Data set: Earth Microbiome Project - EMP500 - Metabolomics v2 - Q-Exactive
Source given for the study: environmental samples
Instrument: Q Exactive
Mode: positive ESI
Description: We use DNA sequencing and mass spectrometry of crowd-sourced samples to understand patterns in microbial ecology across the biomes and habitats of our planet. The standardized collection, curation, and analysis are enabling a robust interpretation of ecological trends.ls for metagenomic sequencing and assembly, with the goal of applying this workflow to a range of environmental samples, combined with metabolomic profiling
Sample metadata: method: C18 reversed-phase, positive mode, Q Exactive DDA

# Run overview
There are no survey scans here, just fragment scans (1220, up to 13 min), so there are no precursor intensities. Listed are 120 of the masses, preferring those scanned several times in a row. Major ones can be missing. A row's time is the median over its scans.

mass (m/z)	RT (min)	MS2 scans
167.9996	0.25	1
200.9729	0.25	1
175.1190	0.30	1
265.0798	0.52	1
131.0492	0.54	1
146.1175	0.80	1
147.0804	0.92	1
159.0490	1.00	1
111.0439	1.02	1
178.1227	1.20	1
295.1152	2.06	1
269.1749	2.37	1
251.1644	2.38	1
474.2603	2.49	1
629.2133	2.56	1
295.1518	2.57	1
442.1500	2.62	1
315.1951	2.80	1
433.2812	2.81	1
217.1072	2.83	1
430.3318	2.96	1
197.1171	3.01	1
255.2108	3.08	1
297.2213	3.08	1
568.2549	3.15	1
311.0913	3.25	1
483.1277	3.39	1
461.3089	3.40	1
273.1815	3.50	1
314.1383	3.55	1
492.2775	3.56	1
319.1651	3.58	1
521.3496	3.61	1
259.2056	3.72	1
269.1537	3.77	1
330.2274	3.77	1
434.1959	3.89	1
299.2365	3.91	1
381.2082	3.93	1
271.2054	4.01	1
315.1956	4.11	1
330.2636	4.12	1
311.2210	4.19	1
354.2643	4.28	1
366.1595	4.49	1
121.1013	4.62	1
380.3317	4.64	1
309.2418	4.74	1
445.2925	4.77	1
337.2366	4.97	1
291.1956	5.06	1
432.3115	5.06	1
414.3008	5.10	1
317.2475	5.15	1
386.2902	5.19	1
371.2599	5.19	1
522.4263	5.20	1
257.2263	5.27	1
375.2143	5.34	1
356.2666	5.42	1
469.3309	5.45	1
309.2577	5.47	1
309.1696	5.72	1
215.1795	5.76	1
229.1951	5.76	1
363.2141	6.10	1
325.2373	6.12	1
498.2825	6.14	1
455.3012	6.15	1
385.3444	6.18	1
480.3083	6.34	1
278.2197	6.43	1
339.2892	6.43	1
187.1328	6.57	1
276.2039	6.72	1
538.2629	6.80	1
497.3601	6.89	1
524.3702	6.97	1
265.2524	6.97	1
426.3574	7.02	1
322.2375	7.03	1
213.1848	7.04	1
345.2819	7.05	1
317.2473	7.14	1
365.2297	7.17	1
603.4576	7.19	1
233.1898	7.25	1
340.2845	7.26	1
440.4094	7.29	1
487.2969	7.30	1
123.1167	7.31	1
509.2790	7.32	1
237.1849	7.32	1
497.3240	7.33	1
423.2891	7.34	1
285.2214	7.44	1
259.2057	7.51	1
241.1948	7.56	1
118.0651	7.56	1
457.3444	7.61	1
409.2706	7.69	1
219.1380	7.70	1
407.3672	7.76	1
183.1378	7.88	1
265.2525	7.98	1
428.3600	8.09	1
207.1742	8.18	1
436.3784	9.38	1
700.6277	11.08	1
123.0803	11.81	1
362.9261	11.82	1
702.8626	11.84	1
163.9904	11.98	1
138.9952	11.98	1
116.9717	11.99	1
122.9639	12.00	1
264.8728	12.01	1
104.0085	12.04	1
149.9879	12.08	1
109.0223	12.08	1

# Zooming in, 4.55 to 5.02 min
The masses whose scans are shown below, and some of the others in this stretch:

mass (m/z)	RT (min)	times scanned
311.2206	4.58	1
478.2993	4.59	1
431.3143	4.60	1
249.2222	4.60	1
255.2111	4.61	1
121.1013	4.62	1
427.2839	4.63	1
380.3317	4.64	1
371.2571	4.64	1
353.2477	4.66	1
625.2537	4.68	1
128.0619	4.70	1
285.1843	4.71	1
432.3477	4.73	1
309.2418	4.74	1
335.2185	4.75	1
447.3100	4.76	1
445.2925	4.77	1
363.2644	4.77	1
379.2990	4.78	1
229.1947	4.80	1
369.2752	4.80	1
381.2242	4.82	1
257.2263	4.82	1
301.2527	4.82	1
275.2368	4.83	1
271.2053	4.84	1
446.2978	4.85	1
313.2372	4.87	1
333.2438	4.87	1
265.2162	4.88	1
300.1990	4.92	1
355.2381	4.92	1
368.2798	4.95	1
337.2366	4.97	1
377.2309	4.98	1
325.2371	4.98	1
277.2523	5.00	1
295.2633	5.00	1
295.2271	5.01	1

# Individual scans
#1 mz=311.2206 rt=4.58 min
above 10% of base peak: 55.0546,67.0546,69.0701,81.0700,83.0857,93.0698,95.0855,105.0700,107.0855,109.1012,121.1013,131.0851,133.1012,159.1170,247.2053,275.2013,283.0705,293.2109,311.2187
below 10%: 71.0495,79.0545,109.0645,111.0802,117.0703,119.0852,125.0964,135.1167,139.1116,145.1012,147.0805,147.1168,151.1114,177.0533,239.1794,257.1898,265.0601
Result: [M+H-H2O]+ of FA 18:2;O3, C18H32O5; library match, given at the level the spectrum supports. Only the carbons, unsaturation and extra oxygens of the chain are known. Belongs to fatty acid.
Peak formulas, by exact mass: m/z 311.2187 C18H31O4+ (precursor); m/z 293.2109 C18H29O3+ loss of H2O; m/z 275.2013 C18H27O2+ loss of 2 H2O; m/z 257.1898 C18H25O+ loss of 3 H2O; m/z 239.1794 C18H23+; m/z 159.1170 C12H15+; m/z 151.1114 C10H15O+ loss of C8H16O3; m/z 145.1012 C11H13+; m/z 131.0851 C10H11+; m/z 125.0964 C8H13O+ loss of C10H18O3; m/z 119.0852 C9H11+ loss of C9H20O4; m/z 117.0703 C9H9+; m/z 111.0802 C7H11O+; m/z 109.1012 C8H13+; m/z 109.0645 C7H9O+; m/z 107.0855 C8H11+; m/z 105.0700 C8H9+; m/z 95.0855 C7H11+; m/z 93.0698 C7H9+; m/z 83.0857 C6H11+; m/z 81.0700 C6H9+; m/z 79.0545 C6H7+; m/z 69.0701 C5H9+; m/z 67.0546 C5H7+; m/z 55.0546 C4H7+

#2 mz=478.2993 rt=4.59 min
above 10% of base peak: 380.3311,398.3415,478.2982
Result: Ion formula probably C27H44NO4S+.
Peak formulas, by exact mass: m/z 478.2982 C27H44NO4S+ (precursor); m/z 398.3415 C27H44NO+ loss of SO3; m/z 380.3311 C27H42N+ loss of H2O4S

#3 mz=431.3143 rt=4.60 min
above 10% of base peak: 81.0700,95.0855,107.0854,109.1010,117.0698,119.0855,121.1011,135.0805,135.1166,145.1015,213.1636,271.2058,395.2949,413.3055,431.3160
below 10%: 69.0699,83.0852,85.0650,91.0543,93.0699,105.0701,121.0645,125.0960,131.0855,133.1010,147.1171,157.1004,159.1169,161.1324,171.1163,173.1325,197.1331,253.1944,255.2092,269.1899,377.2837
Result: Ion formula probably C27H43O4+. This scan alone may not settle the call.
Peak formulas, by exact mass: m/z 431.3160 C27H43O4+ (precursor); m/z 413.3055 C27H41O3+ loss of H2O; m/z 395.2949 C27H39O2+ loss of 2 H2O; m/z 377.2837 C27H37O+ loss of 3 H2O; m/z 271.2058 C19H27O+ loss of C8H16O3; m/z 269.1899 C19H25O+ loss of C8H18O3; m/z 253.1944 C19H25+ loss of C8H18O4; m/z 213.1636 C16H21+; m/z 197.1331 C15H17+; m/z 173.1325 C13H17+; m/z 171.1163 C13H15+; m/z 161.1324 C12H17+; m/z 159.1169 C12H15+; m/z 157.1004 C12H13+; m/z 145.1015 C11H13+; m/z 135.0805 C9H11O+; m/z 131.0855 C10H11+; m/z 125.0960 C8H13O+; m/z 121.0645 C8H9O+; m/z 119.0855 C9H11+; m/z 117.0698 C9H9+; m/z 109.1010 C8H13+; m/z 107.0854 C8H11+; m/z 105.0701 C8H9+; m/z 95.0855 C7H11+; m/z 93.0699 C7H9+; m/z 91.0543 C7H7+; m/z 85.0650 C5H9O+; m/z 83.0852 C6H11+; m/z 81.0700 C6H9+; m/z 69.0699 C5H9+

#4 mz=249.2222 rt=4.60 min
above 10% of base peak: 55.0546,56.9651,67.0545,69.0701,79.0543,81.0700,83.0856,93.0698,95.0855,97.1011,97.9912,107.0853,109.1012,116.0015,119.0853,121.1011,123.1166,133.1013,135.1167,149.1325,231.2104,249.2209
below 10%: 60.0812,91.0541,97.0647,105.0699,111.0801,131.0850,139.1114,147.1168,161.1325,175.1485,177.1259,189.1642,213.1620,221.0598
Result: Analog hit: FA 18:3;O | [M+H-H2O]+ | delta -27.9949 | -CO. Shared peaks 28, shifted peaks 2. Ion formula C17H29O+. The link is tentative.
Peak formulas, by exact mass: m/z 249.2209 C17H29O+ (precursor); m/z 231.2104 C17H27+ loss of H2O; m/z 175.1485 C13H19+ loss of C4H10O; m/z 161.1325 C12H17+ loss of C5H12O; m/z 149.1325 C11H17+ loss of C6H12O; m/z 131.0850 C10H11+; m/z 123.1166 C9H15+ loss of C8H14O; m/z 119.0853 C9H11+ loss of C8H18O; m/z 111.0801 C7H11O+ loss of C10H18; m/z 109.1012 C8H13+ loss of C9H16O; m/z 107.0853 C8H11+ loss of C9H18O; m/z 105.0699 C8H9+ loss of C9H20O; m/z 97.1011 C7H13+ loss of C10H16O; m/z 97.0647 C6H9O+ loss of C11H20; m/z 95.0855 C7H11+ loss of C10H18O; m/z 93.0698 C7H9+ loss of C10H20O; m/z 91.0541 C7H7+ loss of C10H22O; m/z 83.0856 C6H11+ loss of C11H18O; m/z 81.0700 C6H9+ loss of C11H20O; m/z 79.0543 C6H7+ loss of C11H22O; m/z 69.0701 C5H9+ loss of C12H20O; m/z 67.0545 C5H7+ loss of C12H22O; m/z 55.0546 C4H7+ loss of C13H22O

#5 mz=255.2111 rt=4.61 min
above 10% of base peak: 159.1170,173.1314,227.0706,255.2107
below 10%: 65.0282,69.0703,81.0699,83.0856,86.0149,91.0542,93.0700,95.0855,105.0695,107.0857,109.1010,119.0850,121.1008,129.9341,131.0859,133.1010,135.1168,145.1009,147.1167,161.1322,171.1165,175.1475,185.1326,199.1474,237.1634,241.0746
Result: Ion formula C19H27+; adduct and structure open. Likely class: Steroids and steroid derivatives.
Peak formulas, by exact mass: m/z 255.2107 C19H27+ (precursor); m/z 199.1474 C15H19+ loss of C4H8; m/z 185.1326 C14H17+ loss of C5H10; m/z 175.1475 C13H19+ loss of C6H8; m/z 171.1165 C13H15+ loss of C6H12; m/z 161.1322 C12H17+ loss of C7H10; m/z 159.1170 C12H15+ loss of C7H12; m/z 145.1009 C11H13+ loss of C8H14; m/z 131.0859 C10H11+ loss of C9H16; m/z 119.0850 C9H11+ loss of C10H16; m/z 109.1010 C8H13+ loss of C11H14; m/z 107.0857 C8H11+ loss of C11H16; m/z 105.0695 C8H9+ loss of C11H18; m/z 95.0855 C7H11+ loss of C12H16; m/z 93.0700 C7H9+ loss of C12H18; m/z 91.0542 C7H7+ loss of C12H20; m/z 83.0856 C6H11+ loss of C13H16; m/z 81.0699 C6H9+ loss of C13H18; m/z 69.0703 C5H9+ loss of C14H18

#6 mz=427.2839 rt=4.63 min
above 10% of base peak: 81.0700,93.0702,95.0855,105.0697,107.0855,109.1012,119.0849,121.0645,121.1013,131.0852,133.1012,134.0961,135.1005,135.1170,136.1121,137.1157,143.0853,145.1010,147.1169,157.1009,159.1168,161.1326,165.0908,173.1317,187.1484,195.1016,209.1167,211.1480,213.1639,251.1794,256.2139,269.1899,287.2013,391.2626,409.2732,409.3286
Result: Ion formula probably C27H39O4+.
Structure candidates for C27H38O4 [M+H]+, most likely first: 0.10 1-hydroxy-25,27-didehydrovitamin D3 26,23-lactone, C=C1CC(CC(C)C2CCC3C(=CC=C4CC(O)CC(O)C4=C)CCCC32C)OC1=O; 0.90 none of these
Peak formulas, by exact mass: m/z 409.2732 C27H37O3+ loss of H2O; m/z 391.2626 C27H35O2+ loss of 2 H2O; m/z 287.2013 C19H27O2+ loss of C8H12O2; m/z 269.1899 C19H25O+ loss of C8H14O3; m/z 251.1794 C19H23+ loss of C8H16O4; m/z 213.1639 C16H21+; m/z 211.1480 C16H19+; m/z 209.1167 C12H17O3+; m/z 195.1016 C11H15O3+; m/z 187.1484 C14H19+; m/z 173.1317 C13H17+; m/z 165.0908 C10H13O2+; m/z 161.1326 C12H17+; m/z 159.1168 C12H15+; m/z 157.1009 C12H13+; m/z 145.1010 C11H13+; m/z 143.0853 C11H11+; m/z 135.1005 C6H15O3+; m/z 131.0852 C10H11+; m/z 121.0645 C8H9O+; m/z 119.0849 C9H11+; m/z 109.1012 C8H13+; m/z 107.0855 C8H11+; m/z 105.0697 C8H9+; m/z 95.0855 C7H11+; m/z 93.0702 C7H9+; m/z 81.0700 C6H9+

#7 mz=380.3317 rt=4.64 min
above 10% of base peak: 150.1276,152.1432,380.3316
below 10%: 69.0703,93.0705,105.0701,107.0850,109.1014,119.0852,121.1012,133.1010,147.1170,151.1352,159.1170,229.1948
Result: The ion is best explained as C27H42N+.
Peak formulas, by exact mass: m/z 380.3316 C27H42N+ (precursor); m/z 229.1948 C17H25+ loss of C10H17N; m/z 159.1170 C12H15+; m/z 152.1432 C10H18N+; m/z 150.1276 C10H16N+; m/z 119.0852 C9H11+; m/z 109.1014 C8H13+; m/z 107.0850 C8H11+; m/z 105.0701 C8H9+; m/z 93.0705 C7H9+; m/z 69.0703 C5H9+

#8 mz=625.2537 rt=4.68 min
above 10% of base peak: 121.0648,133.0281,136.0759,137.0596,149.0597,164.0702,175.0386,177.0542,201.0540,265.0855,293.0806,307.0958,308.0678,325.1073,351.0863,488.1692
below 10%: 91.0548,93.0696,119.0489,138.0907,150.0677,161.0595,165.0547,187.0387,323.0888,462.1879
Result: [M+H]+ of C36H36N2O8; probably Grossamide or its isomer, COc1cc(C2Oc3c(OC)cc(C=CC(=O)NCCc4ccc(O)cc4)cc3C2C(=O)NCCc2ccc(O)cc2)ccc1O or a near isomer. Likely class: 2-arylbenzofuran flavonoids.
Structure candidates for C36H36N2O8 [M+H]+, most likely first: 0.36 Grossamide or its isomer, COc1cc(C2Oc3c(OC)cc(C=CC(=O)NCCc4ccc(O)cc4)cc3C2C(=O)NCCc2ccc(O)cc2)ccc1O; 0.05 COc1cc(C=C(C(=O)NCCc2ccc(O)cc2)C(=Cc2ccc(O)c(OC)c2)C(=O)NCCc2ccc(O)cc2)ccc1O; 0.03 COc1cc(O)cc(C2Oc3c(OC)cc(C=CC(=O)NCCc4ccc(O)cc4)cc3C2C(=O)NCCc2ccc(O)cc2)c1; 0.56 none of these
Peak formulas, by exact mass: m/z 488.1692 C28H26NO7+ loss of C8H11NO; m/z 351.0863 C20H15O6+; m/z 325.1073 C19H17O5+; m/z 308.0678 C18H12O5+•; m/z 307.0958 C19H15O4+; m/z 293.0806 C18H13O4+; m/z 265.0855 C17H13O3+; m/z 201.0540 C12H9O3+; m/z 187.0387 C11H7O3+; m/z 177.0542 C10H9O3+; m/z 175.0386 C10H7O3+; m/z 165.0547 C9H9O3+; m/z 164.0702 C9H10NO2+; m/z 161.0595 C10H9O2+; m/z 149.0597 C9H9O2+; m/z 138.0907 C8H12NO+; m/z 137.0596 C8H9O2+; m/z 136.0759 C8H10NO+; m/z 133.0281 C8H5O2+; m/z 121.0648 C8H9O+; m/z 119.0489 C8H7O+; m/z 93.0696 C7H9+; m/z 91.0548 C7H7+

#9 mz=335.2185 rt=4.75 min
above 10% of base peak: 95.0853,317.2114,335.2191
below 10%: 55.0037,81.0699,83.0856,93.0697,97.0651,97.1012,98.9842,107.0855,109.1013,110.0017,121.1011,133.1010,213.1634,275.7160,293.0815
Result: Ion formula probably C18H32NaO4+. This scan alone may not settle the call.
Peak formulas, by exact mass: m/z 335.2191 C18H32NaO4+ (precursor); m/z 213.1634 C16H21+; m/z 109.1013 C8H13+; m/z 107.0855 C8H11+; m/z 97.1012 C7H13+; m/z 97.0651 C6H9O+; m/z 95.0853 C7H11+; m/z 93.0697 C7H9+; m/z 83.0856 C6H11+; m/z 81.0699 C6H9+

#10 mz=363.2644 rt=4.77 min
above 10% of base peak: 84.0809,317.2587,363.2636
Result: Ion formula C21H35N2O3+; adduct and structure open.
Peak formulas, by exact mass: m/z 363.2636 C21H35N2O3+ (precursor); m/z 317.2587 C20H33N2O+ loss of CH2O2; m/z 84.0809 C5H10N+

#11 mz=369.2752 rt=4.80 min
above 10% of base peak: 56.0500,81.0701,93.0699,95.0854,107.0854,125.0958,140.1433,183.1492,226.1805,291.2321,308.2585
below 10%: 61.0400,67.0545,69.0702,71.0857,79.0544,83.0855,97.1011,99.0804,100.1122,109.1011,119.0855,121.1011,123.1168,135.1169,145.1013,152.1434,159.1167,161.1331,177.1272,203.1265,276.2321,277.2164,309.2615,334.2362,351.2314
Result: Formula candidates: C20H37N2O4+, score 0.66. The first would be C20H36N2O4 as [M+H]+. Under C20H37N2O4+: fragments: 334.2362 C20H32NO3+, 308.2585 C19H34NO2+, 291.2321 C19H31O2+, 277.2164 C18H29O2+, 276.2321 C18H30NO+, 226.1805 C13H24NO2+, 183.1492 C10H19N2O+, 177.1272 C12H17O+, 161.1331 C12H17+, 159.1167 C12H15+, 152.1434 C10H18N+, 145.1013 C11H13+, 140.1433 C9H18N+, 125.0958 C8H13O+, 123.1168 C9H15+, 119.0855 C9H11+, 109.1011 C8H13+, 107.0854 C8H11+, 100.1122 C6H14N+, 99.0804 C6H11O+, 97.1011 C7H13+, 95.0854 C7H11+, 93.0699 C7H9+, 83.0855 C6H11+, 81.0701 C6H9+, 79.0544 C6H7+, 71.0857 C5H11+, 69.0702 C5H9+, 67.0545 C5H7+, 56.0500 C3H6N+. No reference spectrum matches.

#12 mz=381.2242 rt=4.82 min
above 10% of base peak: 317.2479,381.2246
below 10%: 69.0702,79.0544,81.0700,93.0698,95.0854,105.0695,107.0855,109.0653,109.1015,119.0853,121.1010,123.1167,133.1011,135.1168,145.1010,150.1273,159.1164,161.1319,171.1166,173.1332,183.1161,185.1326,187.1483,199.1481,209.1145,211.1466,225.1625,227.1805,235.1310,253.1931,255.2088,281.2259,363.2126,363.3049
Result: Ion formula C19H34NaO6+; adduct and structure open. Another ion of the same compound would help confirm this.
Peak formulas, by exact mass: m/z 381.2246 C19H34NaO6+ (precursor); m/z 235.1310 C12H20NaO3+ loss of C7H14O3; m/z 209.1145 C10H18NaO3+ loss of C9H16O3; m/z 199.1481 C15H19+; m/z 187.1483 C14H19+; m/z 185.1326 C14H17+; m/z 183.1161 C14H15+; m/z 173.1332 C13H17+; m/z 171.1166 C13H15+; m/z 161.1319 C12H17+; m/z 159.1164 C12H15+; m/z 145.1010 C11H13+; m/z 123.1167 C9H15+; m/z 119.0853 C9H11+; m/z 109.1015 C8H13+; m/z 109.0653 C7H9O+; m/z 107.0855 C8H11+; m/z 105.0695 C8H9+; m/z 95.0854 C7H11+; m/z 93.0698 C7H9+; m/z 81.0700 C6H9+; m/z 79.0544 C6H7+; m/z 69.0702 C5H9+

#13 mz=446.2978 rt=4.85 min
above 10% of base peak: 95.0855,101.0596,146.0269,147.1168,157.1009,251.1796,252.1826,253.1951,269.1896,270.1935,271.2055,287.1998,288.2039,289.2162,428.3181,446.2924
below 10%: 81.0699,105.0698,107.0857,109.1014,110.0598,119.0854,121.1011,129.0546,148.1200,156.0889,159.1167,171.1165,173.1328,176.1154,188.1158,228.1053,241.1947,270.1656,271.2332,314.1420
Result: Ion formula C27H41O5+; adduct and structure open. The selected precursor is its M+1 isotope peak.

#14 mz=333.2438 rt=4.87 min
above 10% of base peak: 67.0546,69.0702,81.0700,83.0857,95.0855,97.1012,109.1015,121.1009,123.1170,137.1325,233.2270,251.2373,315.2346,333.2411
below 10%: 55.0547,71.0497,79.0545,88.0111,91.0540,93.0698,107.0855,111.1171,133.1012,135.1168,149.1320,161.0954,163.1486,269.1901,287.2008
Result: By mass alone: 163.1486 C12H19+, 149.1320 C11H17+, 137.1325 C10H17+, 123.1170 C9H15+, 111.1171 C8H15+, 109.1015 C8H13+, 107.0855 C8H11+, 97.1012 C7H13+, 95.0855 C7H11+, 93.0698 C7H9+, 91.0540 C7H7+, 83.0857 C6H11+, 81.0700 C6H9+, 79.0545 C6H7+, 71.0497 C4H7O+, 69.0702 C5H9+, 67.0546 C5H7+, 55.0547 C4H7+. No formula scored well. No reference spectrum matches.

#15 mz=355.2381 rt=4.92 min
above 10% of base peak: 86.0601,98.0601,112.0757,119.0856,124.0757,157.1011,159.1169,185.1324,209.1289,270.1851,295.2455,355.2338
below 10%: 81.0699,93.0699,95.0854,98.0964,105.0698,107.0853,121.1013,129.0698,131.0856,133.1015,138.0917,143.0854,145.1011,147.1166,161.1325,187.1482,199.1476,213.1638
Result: Ion formula probably C22H31N2O2+. This scan alone may not settle the call.
Peak formulas, by exact mass: m/z 355.2338 C22H31N2O2+ (precursor); m/z 270.1851 C18H24NO+ loss of C4H7NO; m/z 213.1638 C16H21+ loss of C6H10N2O2; m/z 209.1289 C11H17N2O2+ loss of C11H14; m/z 199.1476 C15H19+ loss of C7H12N2O2; m/z 187.1482 C14H19+ loss of C8H12N2O2; m/z 185.1324 C14H17+ loss of C8H14N2O2; m/z 161.1325 C12H17+ loss of C10H14N2O2; m/z 159.1169 C12H15+ loss of C10H16N2O2; m/z 157.1011 C12H13+ loss of C10H18N2O2; m/z 145.1011 C11H13+; m/z 143.0854 C11H11+; m/z 138.0917 C8H12NO+; m/z 131.0856 C10H11+; m/z 129.0698 C10H9+; m/z 124.0757 C7H10NO+; m/z 119.0856 C9H11+; m/z 112.0757 C6H10NO+; m/z 107.0853 C8H11+; m/z 105.0698 C8H9+; m/z 98.0964 C6H12N+; m/z 98.0601 C5H8NO+; m/z 95.0854 C7H11+; m/z 93.0699 C7H9+; m/z 86.0601 C4H8NO+; m/z 81.0699 C6H9+

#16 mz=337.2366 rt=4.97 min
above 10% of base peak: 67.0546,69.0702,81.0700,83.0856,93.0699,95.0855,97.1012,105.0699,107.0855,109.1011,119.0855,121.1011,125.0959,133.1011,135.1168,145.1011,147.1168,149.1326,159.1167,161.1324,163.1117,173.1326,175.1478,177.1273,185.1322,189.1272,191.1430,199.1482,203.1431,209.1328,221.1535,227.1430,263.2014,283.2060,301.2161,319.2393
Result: Ion formula probably C20H33O4+.
Peak formulas, by exact mass: m/z 301.2161 C20H29O2+ loss of 2 H2O; m/z 283.2060 C20H27O+ loss of 3 H2O; m/z 263.2014 C17H27O2+ loss of C3H6O2; m/z 221.1535 C14H21O2+ loss of C6H12O2; m/z 203.1431 C14H19O+ loss of C6H14O3; m/z 191.1430 C13H19O+ loss of C7H14O3; m/z 189.1272 C13H17O+ loss of C7H16O3; m/z 185.1322 C14H17+; m/z 177.1273 C12H17O+ loss of C8H16O3; m/z 175.1478 C13H19+ loss of C7H14O4; m/z 173.1326 C13H17+ loss of C7H16O4; m/z 163.1117 C11H15O+ loss of C9H18O3; m/z 161.1324 C12H17+ loss of C8H16O4; m/z 159.1167 C12H15+ loss of C8H18O4; m/z 149.1326 C11H17+ loss of C9H16O4; m/z 145.1011 C11H13+ loss of C9H20O4; m/z 125.0959 C8H13O+; m/z 119.0855 C9H11+; m/z 109.1011 C8H13+; m/z 107.0855 C8H11+; m/z 105.0699 C8H9+; m/z 97.1012 C7H13+; m/z 95.0855 C7H11+; m/z 93.0699 C7H9+; m/z 83.0856 C6H11+; m/z 81.0700 C6H9+; m/z 69.0702 C5H9+; m/z 67.0546 C5H7+

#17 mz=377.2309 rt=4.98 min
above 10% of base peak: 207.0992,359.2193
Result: Losses from the precursor: H2O to 359.2193. Formula candidates: C20H34NaO5+, score 0.24. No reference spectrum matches.

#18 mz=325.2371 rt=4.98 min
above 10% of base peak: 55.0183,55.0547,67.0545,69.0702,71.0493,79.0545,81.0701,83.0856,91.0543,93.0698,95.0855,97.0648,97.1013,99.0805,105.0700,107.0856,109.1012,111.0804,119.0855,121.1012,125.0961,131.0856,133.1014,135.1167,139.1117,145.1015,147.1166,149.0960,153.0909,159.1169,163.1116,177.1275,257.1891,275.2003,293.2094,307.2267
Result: A weak lead: FA 18:3;O2 methyl ester, C19H32O4, [M+H]+.
Peak formulas, by exact mass: m/z 307.2267 C19H31O3+ loss of H2O; m/z 275.2003 C18H27O2+; m/z 257.1891 C18H25O+; m/z 177.1275 C12H17O+ loss of C7H16O3; m/z 163.1116 C11H15O+ loss of C8H18O3; m/z 159.1169 C12H15+; m/z 153.0909 C9H13O2+ loss of C10H20O2; m/z 149.0960 C10H13O+ loss of C9H20O3; m/z 145.1015 C11H13+; m/z 139.1117 C9H15O+ loss of C10H18O3; m/z 131.0856 C10H11+; m/z 125.0961 C8H13O+; m/z 119.0855 C9H11+; m/z 111.0804 C7H11O+; m/z 109.1012 C8H13+; m/z 107.0856 C8H11+; m/z 105.0700 C8H9+; m/z 99.0805 C6H11O+; m/z 97.1013 C7H13+; m/z 97.0648 C6H9O+; m/z 95.0855 C7H11+; m/z 93.0698 C7H9+; m/z 91.0543 C7H7+; m/z 83.0856 C6H11+; m/z 81.0701 C6H9+; m/z 79.0545 C6H7+; m/z 71.0493 C4H7O+; m/z 69.0702 C5H9+; m/z 67.0545 C5H7+; m/z 55.0547 C4H7+; m/z 55.0183 C3H3O+

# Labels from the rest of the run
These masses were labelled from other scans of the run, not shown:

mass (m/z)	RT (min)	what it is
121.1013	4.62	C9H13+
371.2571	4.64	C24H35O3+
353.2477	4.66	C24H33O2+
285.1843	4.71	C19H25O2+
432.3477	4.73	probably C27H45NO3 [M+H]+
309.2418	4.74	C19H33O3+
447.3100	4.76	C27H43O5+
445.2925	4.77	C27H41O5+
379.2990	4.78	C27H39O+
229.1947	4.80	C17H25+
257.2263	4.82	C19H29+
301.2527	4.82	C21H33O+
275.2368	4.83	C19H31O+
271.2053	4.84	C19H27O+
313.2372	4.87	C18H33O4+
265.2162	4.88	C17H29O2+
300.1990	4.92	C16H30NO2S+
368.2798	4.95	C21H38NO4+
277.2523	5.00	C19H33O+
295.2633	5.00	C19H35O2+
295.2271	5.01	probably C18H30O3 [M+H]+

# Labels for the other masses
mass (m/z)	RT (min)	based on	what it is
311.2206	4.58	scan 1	putatively FA 18:2;O3, C18H32O5 [M+H-H2O]+
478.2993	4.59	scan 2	tentatively C27H44NO4S+
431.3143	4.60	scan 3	tentatively C27H43O4+
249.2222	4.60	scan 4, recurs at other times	C17H29O+ (perhaps background, or a peak's tail)
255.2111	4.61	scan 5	C19H27+
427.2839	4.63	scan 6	tentatively C27H39O4+
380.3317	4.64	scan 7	C27H42N+
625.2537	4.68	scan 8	likely Grossamide or its isomer, C36H36N2O8 [M+H]+
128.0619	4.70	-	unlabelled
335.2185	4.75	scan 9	tentatively C18H32NaO4+
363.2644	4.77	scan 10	C21H35N2O3+
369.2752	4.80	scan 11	unlabelled
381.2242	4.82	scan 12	probably C19H34NaO6+
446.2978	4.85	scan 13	perhaps an isotope peak of C27H41O5+
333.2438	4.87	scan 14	unlabelled
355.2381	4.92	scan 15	tentatively C22H31N2O2+
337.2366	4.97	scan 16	tentatively C20H33O4+
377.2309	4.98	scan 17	unlabelled
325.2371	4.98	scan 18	tentatively FA 18:3;O2 methyl ester, C19H32O4 [M+H]+